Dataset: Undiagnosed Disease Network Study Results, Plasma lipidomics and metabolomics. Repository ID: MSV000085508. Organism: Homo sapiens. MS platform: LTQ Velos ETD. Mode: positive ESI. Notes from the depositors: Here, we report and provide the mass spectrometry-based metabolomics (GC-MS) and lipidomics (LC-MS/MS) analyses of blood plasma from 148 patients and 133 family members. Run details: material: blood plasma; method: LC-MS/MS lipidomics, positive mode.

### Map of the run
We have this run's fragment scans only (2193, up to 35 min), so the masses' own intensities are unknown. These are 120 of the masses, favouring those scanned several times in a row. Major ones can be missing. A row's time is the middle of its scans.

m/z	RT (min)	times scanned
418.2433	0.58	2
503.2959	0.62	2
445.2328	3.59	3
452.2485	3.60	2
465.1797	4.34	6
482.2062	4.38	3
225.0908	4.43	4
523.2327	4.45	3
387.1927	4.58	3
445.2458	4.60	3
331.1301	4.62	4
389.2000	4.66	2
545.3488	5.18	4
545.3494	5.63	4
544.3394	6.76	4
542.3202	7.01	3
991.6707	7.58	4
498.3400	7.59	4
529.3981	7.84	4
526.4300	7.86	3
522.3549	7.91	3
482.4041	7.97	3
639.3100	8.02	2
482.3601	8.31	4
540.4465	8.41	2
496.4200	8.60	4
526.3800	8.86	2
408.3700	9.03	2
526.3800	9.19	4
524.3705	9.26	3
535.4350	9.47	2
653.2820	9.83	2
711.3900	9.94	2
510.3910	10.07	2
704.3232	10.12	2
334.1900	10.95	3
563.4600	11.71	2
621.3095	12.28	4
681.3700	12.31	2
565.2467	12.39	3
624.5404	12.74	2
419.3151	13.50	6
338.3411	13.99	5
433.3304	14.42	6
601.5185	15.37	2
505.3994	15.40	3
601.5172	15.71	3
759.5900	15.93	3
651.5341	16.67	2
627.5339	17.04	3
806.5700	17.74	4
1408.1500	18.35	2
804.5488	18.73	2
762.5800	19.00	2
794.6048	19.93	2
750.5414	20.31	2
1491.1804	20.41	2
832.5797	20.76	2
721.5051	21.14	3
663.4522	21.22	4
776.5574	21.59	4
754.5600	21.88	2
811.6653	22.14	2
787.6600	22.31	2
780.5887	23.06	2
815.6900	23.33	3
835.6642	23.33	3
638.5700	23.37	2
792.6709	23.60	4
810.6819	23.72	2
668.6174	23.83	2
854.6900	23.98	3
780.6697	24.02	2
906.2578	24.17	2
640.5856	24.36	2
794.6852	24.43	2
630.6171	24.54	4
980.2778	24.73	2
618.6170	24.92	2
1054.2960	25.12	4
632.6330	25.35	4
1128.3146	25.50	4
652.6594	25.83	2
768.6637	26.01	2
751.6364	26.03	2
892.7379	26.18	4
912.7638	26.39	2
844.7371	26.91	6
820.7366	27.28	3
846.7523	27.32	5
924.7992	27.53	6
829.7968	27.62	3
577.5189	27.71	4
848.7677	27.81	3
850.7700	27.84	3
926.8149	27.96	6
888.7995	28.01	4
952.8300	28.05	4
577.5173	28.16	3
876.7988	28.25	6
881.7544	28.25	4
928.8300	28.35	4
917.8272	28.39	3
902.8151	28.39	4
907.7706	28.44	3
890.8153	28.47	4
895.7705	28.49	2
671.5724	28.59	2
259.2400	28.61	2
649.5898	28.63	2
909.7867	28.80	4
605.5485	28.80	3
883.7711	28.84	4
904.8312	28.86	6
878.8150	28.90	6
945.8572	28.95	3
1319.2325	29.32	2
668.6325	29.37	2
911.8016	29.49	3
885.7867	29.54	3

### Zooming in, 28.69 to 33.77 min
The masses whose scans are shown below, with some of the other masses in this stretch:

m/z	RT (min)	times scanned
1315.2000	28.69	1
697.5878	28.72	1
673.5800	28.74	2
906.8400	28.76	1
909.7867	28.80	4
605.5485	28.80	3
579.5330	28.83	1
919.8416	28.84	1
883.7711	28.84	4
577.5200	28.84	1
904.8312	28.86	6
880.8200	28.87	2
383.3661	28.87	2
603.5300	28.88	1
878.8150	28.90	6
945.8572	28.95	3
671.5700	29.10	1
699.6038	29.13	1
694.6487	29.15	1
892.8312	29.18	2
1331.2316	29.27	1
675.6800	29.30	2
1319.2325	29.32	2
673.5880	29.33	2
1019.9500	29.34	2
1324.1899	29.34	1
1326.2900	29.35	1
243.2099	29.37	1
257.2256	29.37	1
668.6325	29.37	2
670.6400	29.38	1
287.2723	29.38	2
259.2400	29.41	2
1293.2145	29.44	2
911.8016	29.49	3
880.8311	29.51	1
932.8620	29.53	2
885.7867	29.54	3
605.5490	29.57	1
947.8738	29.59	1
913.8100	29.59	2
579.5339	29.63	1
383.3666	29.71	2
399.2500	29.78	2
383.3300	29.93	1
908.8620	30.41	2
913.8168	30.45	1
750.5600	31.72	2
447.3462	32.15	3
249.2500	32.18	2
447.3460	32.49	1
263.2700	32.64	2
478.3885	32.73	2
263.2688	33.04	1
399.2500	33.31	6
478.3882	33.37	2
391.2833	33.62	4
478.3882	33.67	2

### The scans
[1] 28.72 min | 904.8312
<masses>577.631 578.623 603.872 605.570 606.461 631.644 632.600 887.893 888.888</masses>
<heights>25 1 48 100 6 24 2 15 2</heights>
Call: Best ion formula, uncertain: C57H110NO6+. A better scan would help confirm this.

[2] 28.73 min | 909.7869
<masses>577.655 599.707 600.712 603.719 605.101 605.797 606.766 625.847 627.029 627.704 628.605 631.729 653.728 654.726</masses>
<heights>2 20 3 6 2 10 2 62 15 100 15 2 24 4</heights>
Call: Ion formula C57H106NaO6+; adduct and structure open. A better scan would help confirm this.

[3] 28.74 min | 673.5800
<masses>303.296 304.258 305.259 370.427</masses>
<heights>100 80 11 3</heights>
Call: Best ion formula, uncertain: C45H76NaO2+. What was isolated is the M+2 isotope of that ion.

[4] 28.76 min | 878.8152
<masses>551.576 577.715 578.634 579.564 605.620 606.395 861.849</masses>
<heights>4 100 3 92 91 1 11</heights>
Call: Best ion formula, uncertain: C55H108NO6+.

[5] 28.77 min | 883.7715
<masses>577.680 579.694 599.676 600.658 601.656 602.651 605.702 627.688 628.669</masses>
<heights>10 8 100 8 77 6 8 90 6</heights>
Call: Ion formula C55H104NaO6+; adduct and structure open. A better scan would help confirm this.

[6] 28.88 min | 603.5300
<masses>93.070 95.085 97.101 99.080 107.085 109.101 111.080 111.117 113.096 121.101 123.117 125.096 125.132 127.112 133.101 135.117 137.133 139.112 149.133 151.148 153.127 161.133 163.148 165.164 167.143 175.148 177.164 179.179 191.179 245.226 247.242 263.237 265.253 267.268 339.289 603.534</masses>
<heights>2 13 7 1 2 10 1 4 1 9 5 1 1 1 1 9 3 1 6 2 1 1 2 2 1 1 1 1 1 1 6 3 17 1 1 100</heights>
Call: Small ions: 165.164 C12H21+, 163.148 C12H19+, 153.127 C10H17O+, 151.148 C11H19+, 149.133 C11H17+, 139.112 C9H15O+, 137.133 C10H17+, 135.117 C10H15+, 123.117 C9H15+, 121.101 C9H13+, 111.117 C8H15+, 111.080 C7H11O+, 109.101 C8H13+, 107.085 C8H11+, 97.101 C7H13+, 95.085 C7H11+, 93.070 C7H9+. Formula: undetermined. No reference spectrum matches.

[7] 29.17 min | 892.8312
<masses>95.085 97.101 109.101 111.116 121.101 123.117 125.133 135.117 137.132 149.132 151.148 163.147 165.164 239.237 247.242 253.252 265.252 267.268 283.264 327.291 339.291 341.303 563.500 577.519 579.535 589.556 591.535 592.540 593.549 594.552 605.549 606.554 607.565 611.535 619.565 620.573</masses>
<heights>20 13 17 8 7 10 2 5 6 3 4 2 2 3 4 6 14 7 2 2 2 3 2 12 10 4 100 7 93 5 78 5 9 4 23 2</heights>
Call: triacylglycerol; TG 53:1; C56H106O6; [M+NH4]+.
Fragment ions:
619.565 C40H75O4+
607.565 C39H75O4+
605.549 C39H73O4+
593.549 C38H73O4+
591.535 C38H71O4+
589.556 C39H73O3+
579.535 C37H71O4+
577.519 C37H69O4+
267.268 C18H35O+
265.252 C18H33O+
253.252 C17H33O+
137.132 C10H17+
135.117 C10H15+
123.117 C9H15+
121.101 C9H13+
111.116 C8H15+
109.101 C8H13+
97.101 C7H13+
95.085 C7H11+

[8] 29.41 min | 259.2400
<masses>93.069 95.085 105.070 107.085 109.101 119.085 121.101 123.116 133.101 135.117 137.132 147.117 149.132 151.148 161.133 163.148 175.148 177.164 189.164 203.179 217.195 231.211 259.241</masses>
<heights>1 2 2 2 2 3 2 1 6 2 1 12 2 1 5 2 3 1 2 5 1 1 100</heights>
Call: Small ions: 151.148 C11H19+, 133.101 C10H13+, 123.116 C9H15+, 121.101 C9H13+, 119.085 C9H11+, 109.101 C8H13+, 107.085 C8H11+, 105.070 C8H9+, 95.085 C7H11+, 93.069 C7H9+. Formula: undetermined. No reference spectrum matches.

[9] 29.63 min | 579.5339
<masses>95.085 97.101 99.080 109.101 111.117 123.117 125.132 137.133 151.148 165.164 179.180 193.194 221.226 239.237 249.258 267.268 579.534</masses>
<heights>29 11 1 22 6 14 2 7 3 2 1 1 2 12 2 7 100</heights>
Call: Ion formula C37H71O4+; adduct and structure open. (p = 1.00). Likely class: Glycerolipids.
Fragment ions:
579.534 C37H71O4+ (precursor)
267.268 C18H35O+
249.258 C18H33+
239.237 C16H31O+
221.226 C16H29+
165.164 C12H21+
151.148 C11H19+
137.133 C10H17+
125.132 C9H17+
123.117 C9H15+
111.117 C8H15+
109.101 C8H13+
97.101 C7H13+
95.085 C7H11+

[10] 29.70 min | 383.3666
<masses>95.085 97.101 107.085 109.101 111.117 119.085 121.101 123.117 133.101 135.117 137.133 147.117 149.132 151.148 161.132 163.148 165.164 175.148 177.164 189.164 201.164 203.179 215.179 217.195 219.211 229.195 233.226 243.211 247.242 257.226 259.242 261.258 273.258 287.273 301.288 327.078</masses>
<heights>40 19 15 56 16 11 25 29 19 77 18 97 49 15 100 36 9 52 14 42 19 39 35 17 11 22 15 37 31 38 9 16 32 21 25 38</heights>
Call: Ion formula C28H47+; adduct and structure open. (p = 1.00). Likely class: Steroids and steroid derivatives.
Fragment ions:
301.288 C22H37+
287.273 C21H35+
273.258 C20H33+
261.258 C19H33+
259.242 C19H31+
257.226 C19H29+
247.242 C18H31+
243.211 C18H27+
233.226 C17H29+
229.195 C17H25+
219.211 C16H27+
217.195 C16H25+
215.179 C16H23+
203.179 C15H23+
201.164 C15H21+
189.164 C14H21+
177.164 C13H21+
175.148 C13H19+
165.164 C12H21+
163.148 C12H19+
161.132 C12H17+
151.148 C11H19+
149.132 C11H17+
147.117 C11H15+
137.133 C10H17+
135.117 C10H15+
133.101 C10H13+
123.117 C9H15+
121.101 C9H13+
119.085 C9H11+
111.117 C8H15+
109.101 C8H13+
107.085 C8H11+
97.101 C7H13+
95.085 C7H11+
Possible structures (probability):
26% Campesterol, CC(C)C(C)CCC(C)C1CCC2C3CC=C4CC(O)CCC4(C)C3CCC12C as [M+H-H2O]+
4% 6alpha-hydroxycampestanol, CC(C)C(C)CCC(C)C1CCC2C3CC(O)C4CC(O)CCC4(C)C3CCC12C as [M+H-2H2O]+
70% none of these

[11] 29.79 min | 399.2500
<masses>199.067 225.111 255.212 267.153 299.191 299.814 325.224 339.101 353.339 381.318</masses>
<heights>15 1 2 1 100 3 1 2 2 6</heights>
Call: Ion formula C18H40O7P+; adduct and structure open. A better scan would help confirm this. Much of the strong signal is not assigned to this ion.

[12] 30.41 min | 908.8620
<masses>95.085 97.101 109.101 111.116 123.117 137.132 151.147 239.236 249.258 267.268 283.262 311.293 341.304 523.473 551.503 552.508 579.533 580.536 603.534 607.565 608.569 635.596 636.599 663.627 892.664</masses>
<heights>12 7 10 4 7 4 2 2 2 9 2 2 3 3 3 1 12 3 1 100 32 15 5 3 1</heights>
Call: triacylglycerol; TG 54:0; C57H110O6; [M+NH4]+.
Fragment ions:
635.596 C41H79O4+
607.565 C39H75O4+
579.533 C37H71O4+
267.268 C18H35O+
123.117 C9H15+
109.101 C8H13+
97.101 C7H13+
95.085 C7H11+

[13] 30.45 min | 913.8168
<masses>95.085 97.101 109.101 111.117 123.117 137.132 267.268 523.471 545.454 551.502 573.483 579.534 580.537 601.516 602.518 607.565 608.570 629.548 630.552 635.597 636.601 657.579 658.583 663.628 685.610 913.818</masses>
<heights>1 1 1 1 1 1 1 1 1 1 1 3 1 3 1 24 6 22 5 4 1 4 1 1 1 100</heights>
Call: Comes out with scan 12, and the two masses fit one molecule, C57H110O6, as [M+NH4]+ there and [M+Na]+ here. That would make the ion C57H110NaO6+.
Fragment ions:
913.818 C57H110NaO6+ (precursor)
657.579 C41H78NaO4+
635.597 C41H79O4+
629.548 C39H74NaO4+
607.565 C39H75O4+
601.516 C37H70NaO4+
579.534 C37H71O4+
267.268 C18H35O+
109.101 C8H13+
95.085 C7H11+

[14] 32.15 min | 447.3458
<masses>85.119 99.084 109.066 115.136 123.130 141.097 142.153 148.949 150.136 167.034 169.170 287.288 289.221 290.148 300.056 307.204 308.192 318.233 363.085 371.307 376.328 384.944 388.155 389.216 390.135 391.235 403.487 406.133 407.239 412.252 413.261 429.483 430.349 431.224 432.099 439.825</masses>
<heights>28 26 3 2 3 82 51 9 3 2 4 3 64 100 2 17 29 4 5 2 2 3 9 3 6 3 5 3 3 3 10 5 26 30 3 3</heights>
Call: Best ion formula, uncertain: C28H47O4+. Much of the strong signal is not assigned to this ion.

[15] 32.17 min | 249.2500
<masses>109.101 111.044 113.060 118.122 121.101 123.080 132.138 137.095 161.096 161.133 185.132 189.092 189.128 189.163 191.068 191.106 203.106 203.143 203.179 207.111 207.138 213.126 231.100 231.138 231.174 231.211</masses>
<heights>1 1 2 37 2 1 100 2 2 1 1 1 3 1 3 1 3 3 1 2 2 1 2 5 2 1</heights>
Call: Formula: undetermined. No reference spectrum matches.

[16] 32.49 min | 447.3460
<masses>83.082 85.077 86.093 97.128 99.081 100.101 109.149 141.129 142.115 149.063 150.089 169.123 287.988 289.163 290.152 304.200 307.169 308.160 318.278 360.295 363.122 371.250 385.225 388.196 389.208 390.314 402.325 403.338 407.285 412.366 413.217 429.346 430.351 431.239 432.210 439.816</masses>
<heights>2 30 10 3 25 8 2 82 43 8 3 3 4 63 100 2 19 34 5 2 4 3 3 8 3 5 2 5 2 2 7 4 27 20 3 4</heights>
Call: Best ion formula, uncertain: C28H47O4+.

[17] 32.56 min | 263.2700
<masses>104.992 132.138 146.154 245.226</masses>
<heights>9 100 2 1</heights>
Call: Best ion formula, uncertain: C14H35N2O2+. (p = 0.74).
Fragment ions:
132.138 C7H18NO+

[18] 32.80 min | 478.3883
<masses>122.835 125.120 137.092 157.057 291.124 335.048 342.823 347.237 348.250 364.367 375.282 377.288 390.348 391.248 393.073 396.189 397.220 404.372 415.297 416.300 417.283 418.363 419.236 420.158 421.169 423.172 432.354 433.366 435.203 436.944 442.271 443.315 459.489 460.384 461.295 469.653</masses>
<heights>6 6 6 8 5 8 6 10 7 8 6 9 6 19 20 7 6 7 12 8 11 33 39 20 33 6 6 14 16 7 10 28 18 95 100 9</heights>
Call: Best ion formula, uncertain: C29H52NO4+.

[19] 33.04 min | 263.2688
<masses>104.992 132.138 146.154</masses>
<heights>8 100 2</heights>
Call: Best ion formula, uncertain: C14H35N2O2+. (p = 0.74).
Fragment ions:
132.138 C7H18NO+

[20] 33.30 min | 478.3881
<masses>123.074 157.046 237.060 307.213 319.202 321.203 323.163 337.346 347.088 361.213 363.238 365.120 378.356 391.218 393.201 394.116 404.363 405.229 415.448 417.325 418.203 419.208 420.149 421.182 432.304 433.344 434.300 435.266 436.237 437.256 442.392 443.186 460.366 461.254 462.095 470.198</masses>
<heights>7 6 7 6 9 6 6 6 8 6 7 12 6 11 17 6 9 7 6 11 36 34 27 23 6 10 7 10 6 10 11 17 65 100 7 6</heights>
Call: Best ion formula, uncertain: C29H52NO4+.

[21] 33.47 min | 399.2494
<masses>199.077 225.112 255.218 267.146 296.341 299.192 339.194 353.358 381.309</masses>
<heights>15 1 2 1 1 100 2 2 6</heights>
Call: Ion formula C18H40O7P+; adduct and structure open. A better scan would help confirm this. Much of the strong signal is not assigned to this ion.

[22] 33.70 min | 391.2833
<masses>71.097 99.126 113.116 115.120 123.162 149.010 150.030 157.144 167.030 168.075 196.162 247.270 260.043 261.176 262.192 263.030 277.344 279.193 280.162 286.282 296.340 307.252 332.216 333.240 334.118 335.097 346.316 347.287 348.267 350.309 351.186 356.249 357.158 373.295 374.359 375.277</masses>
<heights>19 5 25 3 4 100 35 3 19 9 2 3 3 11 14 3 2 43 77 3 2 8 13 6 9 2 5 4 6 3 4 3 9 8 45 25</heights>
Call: Best ion formula, uncertain: C24H39O4+. Much of the strong signal is not assigned to this ion.

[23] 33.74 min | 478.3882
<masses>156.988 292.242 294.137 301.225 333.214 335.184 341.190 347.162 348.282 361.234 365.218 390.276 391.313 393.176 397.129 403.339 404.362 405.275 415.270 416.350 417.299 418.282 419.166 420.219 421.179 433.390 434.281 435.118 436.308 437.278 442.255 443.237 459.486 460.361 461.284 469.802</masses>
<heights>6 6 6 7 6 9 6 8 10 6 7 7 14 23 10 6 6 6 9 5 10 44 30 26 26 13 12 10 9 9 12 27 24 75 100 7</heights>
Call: Best ion formula, uncertain: C29H52NO4+. A better scan would help confirm this.

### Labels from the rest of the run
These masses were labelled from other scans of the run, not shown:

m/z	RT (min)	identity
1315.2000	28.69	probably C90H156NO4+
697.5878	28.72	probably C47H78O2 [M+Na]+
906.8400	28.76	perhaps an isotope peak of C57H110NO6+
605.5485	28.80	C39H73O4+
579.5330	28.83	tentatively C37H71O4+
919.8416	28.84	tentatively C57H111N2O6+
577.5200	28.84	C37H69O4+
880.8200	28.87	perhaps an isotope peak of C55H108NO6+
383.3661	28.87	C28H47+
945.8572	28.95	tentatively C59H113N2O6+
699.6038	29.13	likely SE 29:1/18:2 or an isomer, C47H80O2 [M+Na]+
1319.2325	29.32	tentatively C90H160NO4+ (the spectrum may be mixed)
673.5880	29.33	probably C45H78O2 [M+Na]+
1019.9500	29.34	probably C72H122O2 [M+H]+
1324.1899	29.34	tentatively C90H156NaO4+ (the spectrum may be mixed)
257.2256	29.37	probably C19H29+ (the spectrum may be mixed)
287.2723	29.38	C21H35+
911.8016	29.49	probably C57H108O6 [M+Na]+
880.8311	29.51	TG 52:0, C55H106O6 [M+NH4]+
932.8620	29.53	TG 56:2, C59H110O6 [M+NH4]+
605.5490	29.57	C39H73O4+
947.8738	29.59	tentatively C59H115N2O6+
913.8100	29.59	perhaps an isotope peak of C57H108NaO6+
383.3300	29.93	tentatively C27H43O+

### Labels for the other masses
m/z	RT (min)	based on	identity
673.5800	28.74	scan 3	perhaps an isotope peak of C45H76NaO2+
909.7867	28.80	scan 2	probably C57H106NaO6+
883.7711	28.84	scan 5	probably C55H104NaO6+
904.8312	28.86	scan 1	tentatively C57H110NO6+
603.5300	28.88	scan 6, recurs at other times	unknown (perhaps background, or a peak's tail)
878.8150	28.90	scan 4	tentatively C55H108NO6+
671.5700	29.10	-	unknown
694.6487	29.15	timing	probably [M+NH4]+ of the molecule that gives 699.6038 (likely SE 29:1/18:2 or an isomer)
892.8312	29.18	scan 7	TG 53:1, C56H106O6 [M+NH4]+
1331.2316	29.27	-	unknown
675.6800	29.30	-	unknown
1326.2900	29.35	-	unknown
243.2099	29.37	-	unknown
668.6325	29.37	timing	probably [M+NH4]+ of the molecule that gives 673.5880 (C45H78O2)
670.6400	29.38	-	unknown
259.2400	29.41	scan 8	unknown
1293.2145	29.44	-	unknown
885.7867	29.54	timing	probably [M+Na]+ of the molecule that gives 880.8311 (TG 52:0)
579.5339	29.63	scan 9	C37H71O4+
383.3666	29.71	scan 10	C28H47+
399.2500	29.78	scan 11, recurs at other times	probably C18H40O7P+ (the spectrum may be mixed) (perhaps background, or a peak's tail)
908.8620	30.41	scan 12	TG 54:0, C57H110O6 [M+NH4]+
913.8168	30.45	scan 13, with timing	probably [M+Na]+ of the molecule that gives 908.8620 (TG 54:0)
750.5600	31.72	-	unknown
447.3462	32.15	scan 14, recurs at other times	tentatively C28H47O4+ (the spectrum may be mixed) (perhaps background, or a peak's tail)
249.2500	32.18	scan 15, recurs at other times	unknown (perhaps background, or a peak's tail)
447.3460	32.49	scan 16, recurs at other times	tentatively C28H47O4+ (perhaps background, or a peak's tail)
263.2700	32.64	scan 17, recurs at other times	tentatively C14H35N2O2+ (perhaps background, or a peak's tail)
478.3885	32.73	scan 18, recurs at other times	tentatively C29H52NO4+ (perhaps background, or a peak's tail)
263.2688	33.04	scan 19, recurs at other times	tentatively C14H35N2O2+ (perhaps background, or a peak's tail)
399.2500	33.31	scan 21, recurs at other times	probably C18H40O7P+ (the spectrum may be mixed) (perhaps background, or a peak's tail)
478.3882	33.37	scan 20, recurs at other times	tentatively C29H52NO4+ (perhaps background, or a peak's tail)
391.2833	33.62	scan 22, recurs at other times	tentatively C24H39O4+ (the spectrum may be mixed) (perhaps background, or a peak's tail)
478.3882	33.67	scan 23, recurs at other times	tentatively C29H52NO4+ (perhaps background, or a peak's tail)

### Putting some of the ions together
- At 29.13 min, 2 masses probably come from one molecule, likely SE 29:1/18:2 or an isomer (C47H80O2): 699.6038 [M+Na]+ and 694.6487 [M+NH4]+.
- At 29.33 min, 2 masses probably come from one molecule, C45H78O2: 673.5880 [M+Na]+ and 668.6325 [M+NH4]+.
- At 29.51 min, 2 masses probably come from one molecule, TG 52:0 (C55H106O6): 880.8311 [M+NH4]+ and 885.7867 [M+Na]+.
- At 30.41 min, 2 masses probably come from one molecule, TG 54:0 (C57H110O6): 908.8620 [M+NH4]+ and 913.8168 [M+Na]+.